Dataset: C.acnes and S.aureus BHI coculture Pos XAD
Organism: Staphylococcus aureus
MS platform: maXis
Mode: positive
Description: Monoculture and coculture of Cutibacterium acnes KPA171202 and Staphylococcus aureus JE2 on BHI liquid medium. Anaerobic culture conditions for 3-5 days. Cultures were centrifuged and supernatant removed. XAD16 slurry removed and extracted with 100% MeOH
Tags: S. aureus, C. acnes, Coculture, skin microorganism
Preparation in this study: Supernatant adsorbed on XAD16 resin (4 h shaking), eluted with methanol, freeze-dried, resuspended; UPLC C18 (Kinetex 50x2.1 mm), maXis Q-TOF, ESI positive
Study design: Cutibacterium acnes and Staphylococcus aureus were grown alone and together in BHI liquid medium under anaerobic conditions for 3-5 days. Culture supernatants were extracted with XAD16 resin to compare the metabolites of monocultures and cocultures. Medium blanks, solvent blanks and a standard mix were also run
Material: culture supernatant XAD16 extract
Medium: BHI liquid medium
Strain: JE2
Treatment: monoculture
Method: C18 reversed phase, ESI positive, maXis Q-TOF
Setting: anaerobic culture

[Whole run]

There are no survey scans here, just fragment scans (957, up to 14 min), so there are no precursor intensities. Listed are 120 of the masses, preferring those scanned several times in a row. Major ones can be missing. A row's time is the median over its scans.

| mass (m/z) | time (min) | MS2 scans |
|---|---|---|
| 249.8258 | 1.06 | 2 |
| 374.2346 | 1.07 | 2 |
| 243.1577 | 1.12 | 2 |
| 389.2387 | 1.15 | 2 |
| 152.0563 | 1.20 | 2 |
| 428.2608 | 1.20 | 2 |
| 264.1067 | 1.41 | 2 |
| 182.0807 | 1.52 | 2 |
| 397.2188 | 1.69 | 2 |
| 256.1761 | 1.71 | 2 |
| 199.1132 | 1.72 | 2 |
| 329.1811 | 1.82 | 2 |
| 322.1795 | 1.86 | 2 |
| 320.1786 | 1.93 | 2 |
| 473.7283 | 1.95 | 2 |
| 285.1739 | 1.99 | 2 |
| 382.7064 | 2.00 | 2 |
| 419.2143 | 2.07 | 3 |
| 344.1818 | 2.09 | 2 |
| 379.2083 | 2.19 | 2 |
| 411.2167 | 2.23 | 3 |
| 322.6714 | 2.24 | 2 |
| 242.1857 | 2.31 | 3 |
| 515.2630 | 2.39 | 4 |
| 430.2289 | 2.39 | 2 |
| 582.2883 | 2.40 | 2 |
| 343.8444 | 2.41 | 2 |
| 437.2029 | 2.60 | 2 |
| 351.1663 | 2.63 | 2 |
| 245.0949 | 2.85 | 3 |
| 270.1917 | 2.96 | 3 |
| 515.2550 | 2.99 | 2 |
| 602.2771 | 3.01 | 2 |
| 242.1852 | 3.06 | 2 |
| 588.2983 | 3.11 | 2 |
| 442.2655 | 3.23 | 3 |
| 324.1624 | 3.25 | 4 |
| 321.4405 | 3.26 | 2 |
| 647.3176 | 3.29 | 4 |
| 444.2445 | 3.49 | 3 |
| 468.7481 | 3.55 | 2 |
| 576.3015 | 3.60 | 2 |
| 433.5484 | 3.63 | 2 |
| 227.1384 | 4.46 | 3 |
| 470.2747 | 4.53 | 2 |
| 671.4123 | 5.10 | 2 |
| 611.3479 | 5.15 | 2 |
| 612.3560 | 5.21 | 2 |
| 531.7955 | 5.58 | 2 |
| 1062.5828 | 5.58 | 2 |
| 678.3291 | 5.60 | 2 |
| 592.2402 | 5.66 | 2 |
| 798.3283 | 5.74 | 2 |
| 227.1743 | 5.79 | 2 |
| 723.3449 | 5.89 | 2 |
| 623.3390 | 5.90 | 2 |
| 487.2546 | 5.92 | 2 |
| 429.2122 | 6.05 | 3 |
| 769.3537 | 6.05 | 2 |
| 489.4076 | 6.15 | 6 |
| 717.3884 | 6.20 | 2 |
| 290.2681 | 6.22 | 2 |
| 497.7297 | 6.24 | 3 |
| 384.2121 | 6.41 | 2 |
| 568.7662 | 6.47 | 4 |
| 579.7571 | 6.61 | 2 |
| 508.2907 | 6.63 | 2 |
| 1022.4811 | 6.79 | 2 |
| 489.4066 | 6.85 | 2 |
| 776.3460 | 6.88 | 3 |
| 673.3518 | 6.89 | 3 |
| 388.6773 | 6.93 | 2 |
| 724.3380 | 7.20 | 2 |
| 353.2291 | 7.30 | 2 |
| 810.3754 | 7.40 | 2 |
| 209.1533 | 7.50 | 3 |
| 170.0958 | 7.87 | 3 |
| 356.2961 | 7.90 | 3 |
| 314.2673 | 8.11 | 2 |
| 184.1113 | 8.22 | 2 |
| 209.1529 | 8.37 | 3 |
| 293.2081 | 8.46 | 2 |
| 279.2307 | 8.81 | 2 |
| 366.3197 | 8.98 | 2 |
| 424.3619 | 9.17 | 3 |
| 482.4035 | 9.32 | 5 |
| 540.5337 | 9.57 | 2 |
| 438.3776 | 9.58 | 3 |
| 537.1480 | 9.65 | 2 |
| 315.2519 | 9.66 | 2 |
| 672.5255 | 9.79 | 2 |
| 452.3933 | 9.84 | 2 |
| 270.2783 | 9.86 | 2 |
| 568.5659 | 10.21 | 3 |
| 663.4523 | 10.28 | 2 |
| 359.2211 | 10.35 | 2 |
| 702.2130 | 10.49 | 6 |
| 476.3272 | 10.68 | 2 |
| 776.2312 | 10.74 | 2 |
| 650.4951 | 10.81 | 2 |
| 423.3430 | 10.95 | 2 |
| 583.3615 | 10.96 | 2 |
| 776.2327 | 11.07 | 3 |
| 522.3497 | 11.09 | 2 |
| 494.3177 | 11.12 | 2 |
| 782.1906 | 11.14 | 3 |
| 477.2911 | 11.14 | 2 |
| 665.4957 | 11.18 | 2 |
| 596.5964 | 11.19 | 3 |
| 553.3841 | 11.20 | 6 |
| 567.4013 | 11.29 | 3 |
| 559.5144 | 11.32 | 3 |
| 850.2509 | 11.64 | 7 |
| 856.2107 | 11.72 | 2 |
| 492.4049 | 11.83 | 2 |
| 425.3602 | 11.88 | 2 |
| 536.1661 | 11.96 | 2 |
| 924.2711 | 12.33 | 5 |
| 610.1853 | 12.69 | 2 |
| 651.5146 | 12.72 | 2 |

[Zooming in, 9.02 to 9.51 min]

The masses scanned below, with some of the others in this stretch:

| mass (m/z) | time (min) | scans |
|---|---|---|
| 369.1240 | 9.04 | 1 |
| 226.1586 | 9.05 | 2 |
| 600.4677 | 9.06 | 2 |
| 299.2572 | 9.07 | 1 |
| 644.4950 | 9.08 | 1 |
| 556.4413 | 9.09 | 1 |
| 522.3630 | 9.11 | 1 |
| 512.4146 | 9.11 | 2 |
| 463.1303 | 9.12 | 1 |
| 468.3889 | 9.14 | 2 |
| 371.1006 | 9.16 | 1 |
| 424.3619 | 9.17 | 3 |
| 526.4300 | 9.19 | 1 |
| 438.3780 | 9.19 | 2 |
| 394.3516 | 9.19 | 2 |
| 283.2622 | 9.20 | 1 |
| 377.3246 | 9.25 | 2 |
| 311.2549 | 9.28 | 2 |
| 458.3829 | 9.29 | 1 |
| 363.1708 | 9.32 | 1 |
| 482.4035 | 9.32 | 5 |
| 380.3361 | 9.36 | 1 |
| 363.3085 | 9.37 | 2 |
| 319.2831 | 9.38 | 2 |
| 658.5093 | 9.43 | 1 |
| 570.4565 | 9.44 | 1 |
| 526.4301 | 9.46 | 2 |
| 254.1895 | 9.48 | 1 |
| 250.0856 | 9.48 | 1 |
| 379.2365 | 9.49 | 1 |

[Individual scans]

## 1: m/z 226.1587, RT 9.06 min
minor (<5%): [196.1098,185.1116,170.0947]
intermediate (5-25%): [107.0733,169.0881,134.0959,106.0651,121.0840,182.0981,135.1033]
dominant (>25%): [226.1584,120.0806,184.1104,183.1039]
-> The ion is C16H20N+.
Annotated peaks:
m/z 106.0651 C7H8N+
m/z 107.0733 C7H9N+•
m/z 120.0806 C8H10N+
m/z 134.0959 C9H12N+ loss of C7H8
m/z 169.0881 C12H11N+•
m/z 183.1039 C13H13N+•
m/z 184.1104 C13H14N+ loss of C3H6
m/z 226.1584 C16H20N+ precursor

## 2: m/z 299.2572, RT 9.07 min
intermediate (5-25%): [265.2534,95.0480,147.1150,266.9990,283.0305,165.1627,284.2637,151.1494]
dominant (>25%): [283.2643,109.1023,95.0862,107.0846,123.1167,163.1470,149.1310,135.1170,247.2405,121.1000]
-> Ion C18H35O3+, likely [M+H]+ of C18H34O3; structure open.

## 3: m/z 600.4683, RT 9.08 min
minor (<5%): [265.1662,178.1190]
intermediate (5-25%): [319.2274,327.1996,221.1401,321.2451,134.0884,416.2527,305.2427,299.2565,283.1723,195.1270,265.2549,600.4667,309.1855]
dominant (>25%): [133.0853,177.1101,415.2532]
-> Likely Polidocanol, CCCCCCCCCCCCOCCOCCOCCOCCOCCOCCOCCOCCOCCO or a close isomer (C30H62O10, [M+NH4]+). Class: Organooxygen compounds.
Annotated peaks:
m/z 133.0853 C6H13O3+
m/z 221.1401 C13H19NO2+•
m/z 299.2565 C18H35O3+
m/z 319.2274 C20H31O3+
m/z 321.2451 C23H31N+•
m/z 327.1996 C14H31O8+
m/z 415.2532 C18H39O10+
m/z 600.4667 C30H66NO10+ precursor

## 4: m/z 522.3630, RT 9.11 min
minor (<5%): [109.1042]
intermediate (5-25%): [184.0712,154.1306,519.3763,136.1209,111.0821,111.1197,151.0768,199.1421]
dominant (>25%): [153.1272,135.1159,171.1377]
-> Tentatively Rha-C10-C10, CCCCCCCC(CC(=O)O)OC(=O)CC(CCCCCCC)OC1OC(C)C(O)C(O)C1O or a related isomer (C26H48O9, [M+NH4]+). Class: Fatty Acyls.
Annotated peaks:
m/z 135.1159 C10H15+
m/z 153.1272 C10H17O+
m/z 171.1377 C10H19O2+

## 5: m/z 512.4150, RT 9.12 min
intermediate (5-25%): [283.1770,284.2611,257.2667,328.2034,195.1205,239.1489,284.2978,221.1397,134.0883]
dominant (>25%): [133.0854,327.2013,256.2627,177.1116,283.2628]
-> Ion formula probably C26H58NO8+.
Annotated peaks:
m/z 133.0854 C6H13O3+
m/z 177.1116 C8H17O4+
m/z 239.1489 C10H23O6+
m/z 256.2627 C16H34NO+
m/z 327.2013 C14H31O8+

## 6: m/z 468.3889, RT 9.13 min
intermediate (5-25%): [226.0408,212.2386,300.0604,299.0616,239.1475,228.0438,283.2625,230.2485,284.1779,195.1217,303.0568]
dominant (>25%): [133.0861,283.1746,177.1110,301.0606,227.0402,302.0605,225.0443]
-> Ion formula probably C24H54NO7+. Class: Organooxygen compounds.
Candidates for C24H50O7 [M+NH4]+, with the chance of each:
Hexaethylene glycol monododecyl ether, CCCCCCCCCCCCOCCOCCOCCOCCOCCOCCO, p=38%
CC(C)CC(C)CC(OCCOCCOCCOCCOCCOCCO)C(C)(C)C, p=5%
CC(C)CC(C)CC(CC(C)C)OCCOCCOCCOCCOCCOCCO, p=5%
CCCCCCCC(CCCC)OCCOCCOCCOCCOCCOCCO, p=3%
other, p=49%
Annotated peaks:
m/z 195.1217 C8H19O5+
m/z 230.2485 C14H32NO+
m/z 239.1475 C10H23O6+
m/z 283.1746 C12H27O7+

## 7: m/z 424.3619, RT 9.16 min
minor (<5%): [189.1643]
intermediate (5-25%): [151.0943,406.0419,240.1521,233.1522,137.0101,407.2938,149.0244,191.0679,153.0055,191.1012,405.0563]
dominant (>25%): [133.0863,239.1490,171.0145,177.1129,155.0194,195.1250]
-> Ion formula probably C22H50NO6+. A better scan would help confirm this.

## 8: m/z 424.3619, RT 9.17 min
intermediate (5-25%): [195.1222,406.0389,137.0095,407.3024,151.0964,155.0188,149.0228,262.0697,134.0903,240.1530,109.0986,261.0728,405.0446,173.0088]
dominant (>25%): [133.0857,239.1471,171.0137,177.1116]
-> Tentatively Laureth-5, CCCCCCCCCCCCOCCOCCOCCOCCOCCO or a related isomer (C22H46O6, [M+NH4]+). Class: Organooxygen compounds.
Annotated peaks:
m/z 151.0964 C6H15O4+
m/z 195.1222 C8H19O5+
m/z 239.1471 C10H23O6+

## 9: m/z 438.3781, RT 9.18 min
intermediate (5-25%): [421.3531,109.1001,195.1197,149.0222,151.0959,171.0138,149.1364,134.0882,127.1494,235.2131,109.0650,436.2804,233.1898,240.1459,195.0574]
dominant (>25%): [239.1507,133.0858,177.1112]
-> Ion C23H52NO6+, likely [M+NH4]+ of C23H48O6; structure open.

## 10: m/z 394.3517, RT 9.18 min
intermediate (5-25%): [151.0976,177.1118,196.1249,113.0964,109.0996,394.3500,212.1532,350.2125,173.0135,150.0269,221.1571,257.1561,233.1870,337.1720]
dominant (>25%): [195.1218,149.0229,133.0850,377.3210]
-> Ion C21H48NO5+, likely [M+NH4]+ of C21H44O5; structure open. Class: Organooxygen compounds.
Candidates for C21H44O5 [M+NH4]+, with the chance of each:
2-[2-[2-(2-tridecoxyethoxy)ethoxy]ethoxy]ethanol, CCCCCCCCCCCCCOCCOCCOCCOCCO, p=38%
other, p=62%
Annotated peaks:
m/z 113.0964 C7H13O+
m/z 195.1218 C8H19O5+
m/z 394.3500 C21H48NO5+ precursor

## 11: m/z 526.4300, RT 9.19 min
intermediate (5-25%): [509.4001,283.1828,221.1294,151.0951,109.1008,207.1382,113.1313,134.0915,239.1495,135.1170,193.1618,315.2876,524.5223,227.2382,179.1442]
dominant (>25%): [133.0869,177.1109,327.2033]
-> Ion formula probably C27H60NO8+. The call may need more than this one scan.

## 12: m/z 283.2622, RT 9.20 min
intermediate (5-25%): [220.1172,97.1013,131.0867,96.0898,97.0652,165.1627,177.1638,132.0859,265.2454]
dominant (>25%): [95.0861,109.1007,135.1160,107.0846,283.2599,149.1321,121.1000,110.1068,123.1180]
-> Ranked ion formulas (unconfirmed): C18H35O2+ 0.72. If right, neutral C18H34O2, [M+H]+. Under C18H35O2+: fragments: 165.1627 C12H21+, 149.1321 C11H17+, 135.1160 C10H15+, 121.1000 C9H13+, 109.1007 C8H13+, 107.0846 C8H11+, 97.1013 C7H13+, 97.0652 C6H9O+, 95.0861 C7H11+.

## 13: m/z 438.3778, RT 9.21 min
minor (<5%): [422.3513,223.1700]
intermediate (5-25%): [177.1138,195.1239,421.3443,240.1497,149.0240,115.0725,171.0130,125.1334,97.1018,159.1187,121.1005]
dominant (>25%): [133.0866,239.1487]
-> Ion formula probably C23H52NO6+. The call may need more than this one scan.

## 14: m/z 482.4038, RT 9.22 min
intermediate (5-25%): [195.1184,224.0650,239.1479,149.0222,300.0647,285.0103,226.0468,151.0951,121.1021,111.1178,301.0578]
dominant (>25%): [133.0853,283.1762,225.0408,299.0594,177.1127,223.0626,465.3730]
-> Likely siloxane background ion. A better scan would help confirm this.

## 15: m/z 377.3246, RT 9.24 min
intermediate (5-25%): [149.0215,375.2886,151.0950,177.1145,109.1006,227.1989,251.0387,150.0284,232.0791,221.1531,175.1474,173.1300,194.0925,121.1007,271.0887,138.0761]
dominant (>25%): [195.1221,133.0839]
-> Elutes with scan 10, and together they fit one molecule, C21H44O5, as [M+NH4]+ there and [M+H]+ here. The ion is then C21H45O5+.

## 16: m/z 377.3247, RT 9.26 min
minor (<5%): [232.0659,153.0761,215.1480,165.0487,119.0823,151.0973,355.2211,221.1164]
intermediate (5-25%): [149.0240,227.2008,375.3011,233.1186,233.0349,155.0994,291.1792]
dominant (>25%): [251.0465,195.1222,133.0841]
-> Comes out with scan 10, and the two masses fit one molecule, C21H44O5, as [M+NH4]+ there and [M+H]+ here. The ion is then C21H45O5+.

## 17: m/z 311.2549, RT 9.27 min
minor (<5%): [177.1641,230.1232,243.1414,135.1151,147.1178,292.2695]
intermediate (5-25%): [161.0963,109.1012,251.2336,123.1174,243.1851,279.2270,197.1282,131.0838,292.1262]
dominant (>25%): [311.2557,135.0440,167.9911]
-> Precursor loses C2H4O2 to 251.2336. By mass alone: 109.1012 C8H13+.

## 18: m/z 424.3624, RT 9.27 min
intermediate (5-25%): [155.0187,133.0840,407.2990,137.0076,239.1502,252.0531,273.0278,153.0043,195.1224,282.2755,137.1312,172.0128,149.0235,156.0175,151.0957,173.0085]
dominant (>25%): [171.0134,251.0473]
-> Ion formula probably C22H50NO6+. Much of the strong signal is not assigned to this ion.

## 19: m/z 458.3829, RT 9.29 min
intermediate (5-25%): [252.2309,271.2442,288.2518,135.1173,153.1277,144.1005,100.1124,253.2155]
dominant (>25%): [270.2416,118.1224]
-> Ion C26H52NO5+, likely [M+H]+ of C26H51NO5; structure open.
Annotated peaks:
m/z 100.1124 C6H14N+
m/z 118.1224 C6H16NO+
m/z 135.1173 C10H15+
m/z 144.1005 C7H14NO2+
m/z 153.1277 C10H17O+
m/z 252.2309 C16H30NO+
m/z 253.2155 C16H29O2+
m/z 270.2416 C16H32NO2+
m/z 288.2518 C16H34NO3+

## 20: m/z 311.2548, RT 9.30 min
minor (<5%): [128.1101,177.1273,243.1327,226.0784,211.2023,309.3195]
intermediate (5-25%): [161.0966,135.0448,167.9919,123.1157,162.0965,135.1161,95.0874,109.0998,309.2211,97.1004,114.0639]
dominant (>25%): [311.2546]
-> By mass alone: 97.1004 C7H13+.

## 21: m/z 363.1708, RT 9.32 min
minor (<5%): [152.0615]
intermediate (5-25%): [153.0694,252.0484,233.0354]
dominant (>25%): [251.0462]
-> [M+H]+ of C20H27O4P, probably 2-Ethylhexyl diphenyl phosphate, CCCCC(CC)COP(=O)(Oc1ccccc1)Oc1ccccc1.
Candidates for C20H27O4P [M+H]+, with the chance of each:
2-Ethylhexyl diphenyl phosphate, CCCCC(CC)COP(=O)(Oc1ccccc1)Oc1ccccc1, p=87%
octyl diphenyl phosphate, CCCCCCCCOP(=O)(Oc1ccccc1)Oc1ccccc1, p=4%
other, p=9%
Annotated peaks:
m/z 153.0694 C12H9+
m/z 233.0354 C12H10O3P+ (*P(=O)(Oc1ccccc1)Oc1ccccc1)
m/z 251.0462 C12H12O4P+ (*OP(=O)(Oc1ccccc1)Oc1ccccc1)

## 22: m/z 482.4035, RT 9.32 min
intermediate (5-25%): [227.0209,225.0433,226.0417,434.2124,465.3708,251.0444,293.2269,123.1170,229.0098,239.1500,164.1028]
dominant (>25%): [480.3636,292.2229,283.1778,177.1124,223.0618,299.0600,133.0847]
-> Ion formula probably C25H56NO7+. A better scan would help confirm this.

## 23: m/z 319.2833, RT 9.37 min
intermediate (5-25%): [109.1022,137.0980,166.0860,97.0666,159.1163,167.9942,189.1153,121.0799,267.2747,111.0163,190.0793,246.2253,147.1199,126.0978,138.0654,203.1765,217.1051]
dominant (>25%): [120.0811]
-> Not annotated.

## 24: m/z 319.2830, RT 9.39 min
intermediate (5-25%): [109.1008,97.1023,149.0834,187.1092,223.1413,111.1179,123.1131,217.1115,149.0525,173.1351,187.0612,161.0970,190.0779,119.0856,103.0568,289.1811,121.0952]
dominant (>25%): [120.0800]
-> By mass alone: 120.0800 C8H10N+, 119.0856 C9H11+, 109.1008 C8H13+. Commonly read as 120.0800 (phenylalanine immonium), though other structures fit.

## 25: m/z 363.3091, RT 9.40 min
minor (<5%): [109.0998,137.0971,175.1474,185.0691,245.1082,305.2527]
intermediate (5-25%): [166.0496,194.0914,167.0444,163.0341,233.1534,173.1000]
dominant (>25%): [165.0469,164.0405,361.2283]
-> Ion formula probably C20H43O5+. Another ion of the same compound would help confirm this. Much of the strong signal is not assigned to this ion.

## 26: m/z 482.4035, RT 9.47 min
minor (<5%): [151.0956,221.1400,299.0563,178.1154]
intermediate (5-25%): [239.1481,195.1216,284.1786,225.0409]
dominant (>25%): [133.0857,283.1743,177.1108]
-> Ion C25H56NO7+, likely [M+NH4]+ of C25H52O7; structure open.
Candidates for C25H52O7 [M+NH4]+, with the chance of each:
CCCCCCCCCCCCCOCCOCCOCCOCCOCCOCCO, p=24%
CCCCCCCCCCCC(C)OCCOCCOCCOCCOCCOCCO (in silico), p=8%
other, p=68%
Annotated peaks:
m/z 151.0956 C6H15O4+
m/z 195.1216 C8H19O5+
m/z 239.1481 C10H23O6+
m/z 283.1743 C12H27O7+

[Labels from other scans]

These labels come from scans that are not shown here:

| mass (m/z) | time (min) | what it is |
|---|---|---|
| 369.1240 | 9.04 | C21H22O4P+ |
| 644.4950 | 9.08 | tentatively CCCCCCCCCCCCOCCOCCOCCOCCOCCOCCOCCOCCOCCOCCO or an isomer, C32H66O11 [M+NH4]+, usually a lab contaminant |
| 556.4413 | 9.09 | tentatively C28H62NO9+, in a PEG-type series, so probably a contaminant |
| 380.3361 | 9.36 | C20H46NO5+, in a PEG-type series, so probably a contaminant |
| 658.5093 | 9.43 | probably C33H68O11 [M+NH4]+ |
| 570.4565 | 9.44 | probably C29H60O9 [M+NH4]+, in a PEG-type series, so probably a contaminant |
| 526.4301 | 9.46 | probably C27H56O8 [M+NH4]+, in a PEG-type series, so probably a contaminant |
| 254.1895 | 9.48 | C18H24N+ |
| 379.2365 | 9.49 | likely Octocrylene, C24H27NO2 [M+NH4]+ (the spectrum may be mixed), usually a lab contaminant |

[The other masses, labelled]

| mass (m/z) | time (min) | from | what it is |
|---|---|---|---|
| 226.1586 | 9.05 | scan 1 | C16H20N+ |
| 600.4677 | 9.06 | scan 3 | likely Polidocanol or an isomer, C30H62O10 [M+NH4]+, usually a lab contaminant |
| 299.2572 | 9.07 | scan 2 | probably C18H34O3 [M+H]+ |
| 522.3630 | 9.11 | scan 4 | tentatively Rha-C10-C10 or an isomer, C26H48O9 [M+NH4]+ |
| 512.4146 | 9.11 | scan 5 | tentatively C26H58NO8+, in a PEG-type series, so probably a contaminant |
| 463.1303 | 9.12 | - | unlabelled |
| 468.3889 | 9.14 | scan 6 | tentatively C24H54NO7+, in a PEG-type series, so probably a contaminant |
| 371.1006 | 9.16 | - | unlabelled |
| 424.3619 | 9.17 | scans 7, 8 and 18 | tentatively Laureth-5 or an isomer, C22H46O6 [M+NH4]+, usually a lab contaminant |
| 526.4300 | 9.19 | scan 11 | tentatively C27H60NO8+, in a PEG-type series, so probably a contaminant |
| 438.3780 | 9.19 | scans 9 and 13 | probably C23H48O6 [M+NH4]+, in a PEG-type series, so probably a contaminant |
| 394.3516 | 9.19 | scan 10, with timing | probably [M+NH4]+ of the molecule that gives 377.3246 (C21H44O5) |
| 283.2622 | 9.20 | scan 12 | unlabelled |
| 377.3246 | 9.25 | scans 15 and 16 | probably C21H44O5 [M+H]+ (the spectrum may be mixed) |
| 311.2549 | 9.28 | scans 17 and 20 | unlabelled |
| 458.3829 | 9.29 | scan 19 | probably C26H51NO5 [M+H]+ |
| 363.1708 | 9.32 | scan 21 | likely 2-Ethylhexyl diphenyl phosphate, C20H27O4P [M+H]+, usually a lab contaminant |
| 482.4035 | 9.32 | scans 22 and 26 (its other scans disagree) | probably C25H52O7 [M+NH4]+, in a PEG-type series, so probably a contaminant |
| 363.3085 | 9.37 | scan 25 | tentatively C20H43O5+ (the spectrum may be mixed) |
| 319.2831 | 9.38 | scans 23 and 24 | unlabelled |
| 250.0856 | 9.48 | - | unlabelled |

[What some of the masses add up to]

- At 9.25 min, 2 masses probably come from one molecule, C21H44O5: 377.3246 [M+H]+ and 394.3516 [M+NH4]+.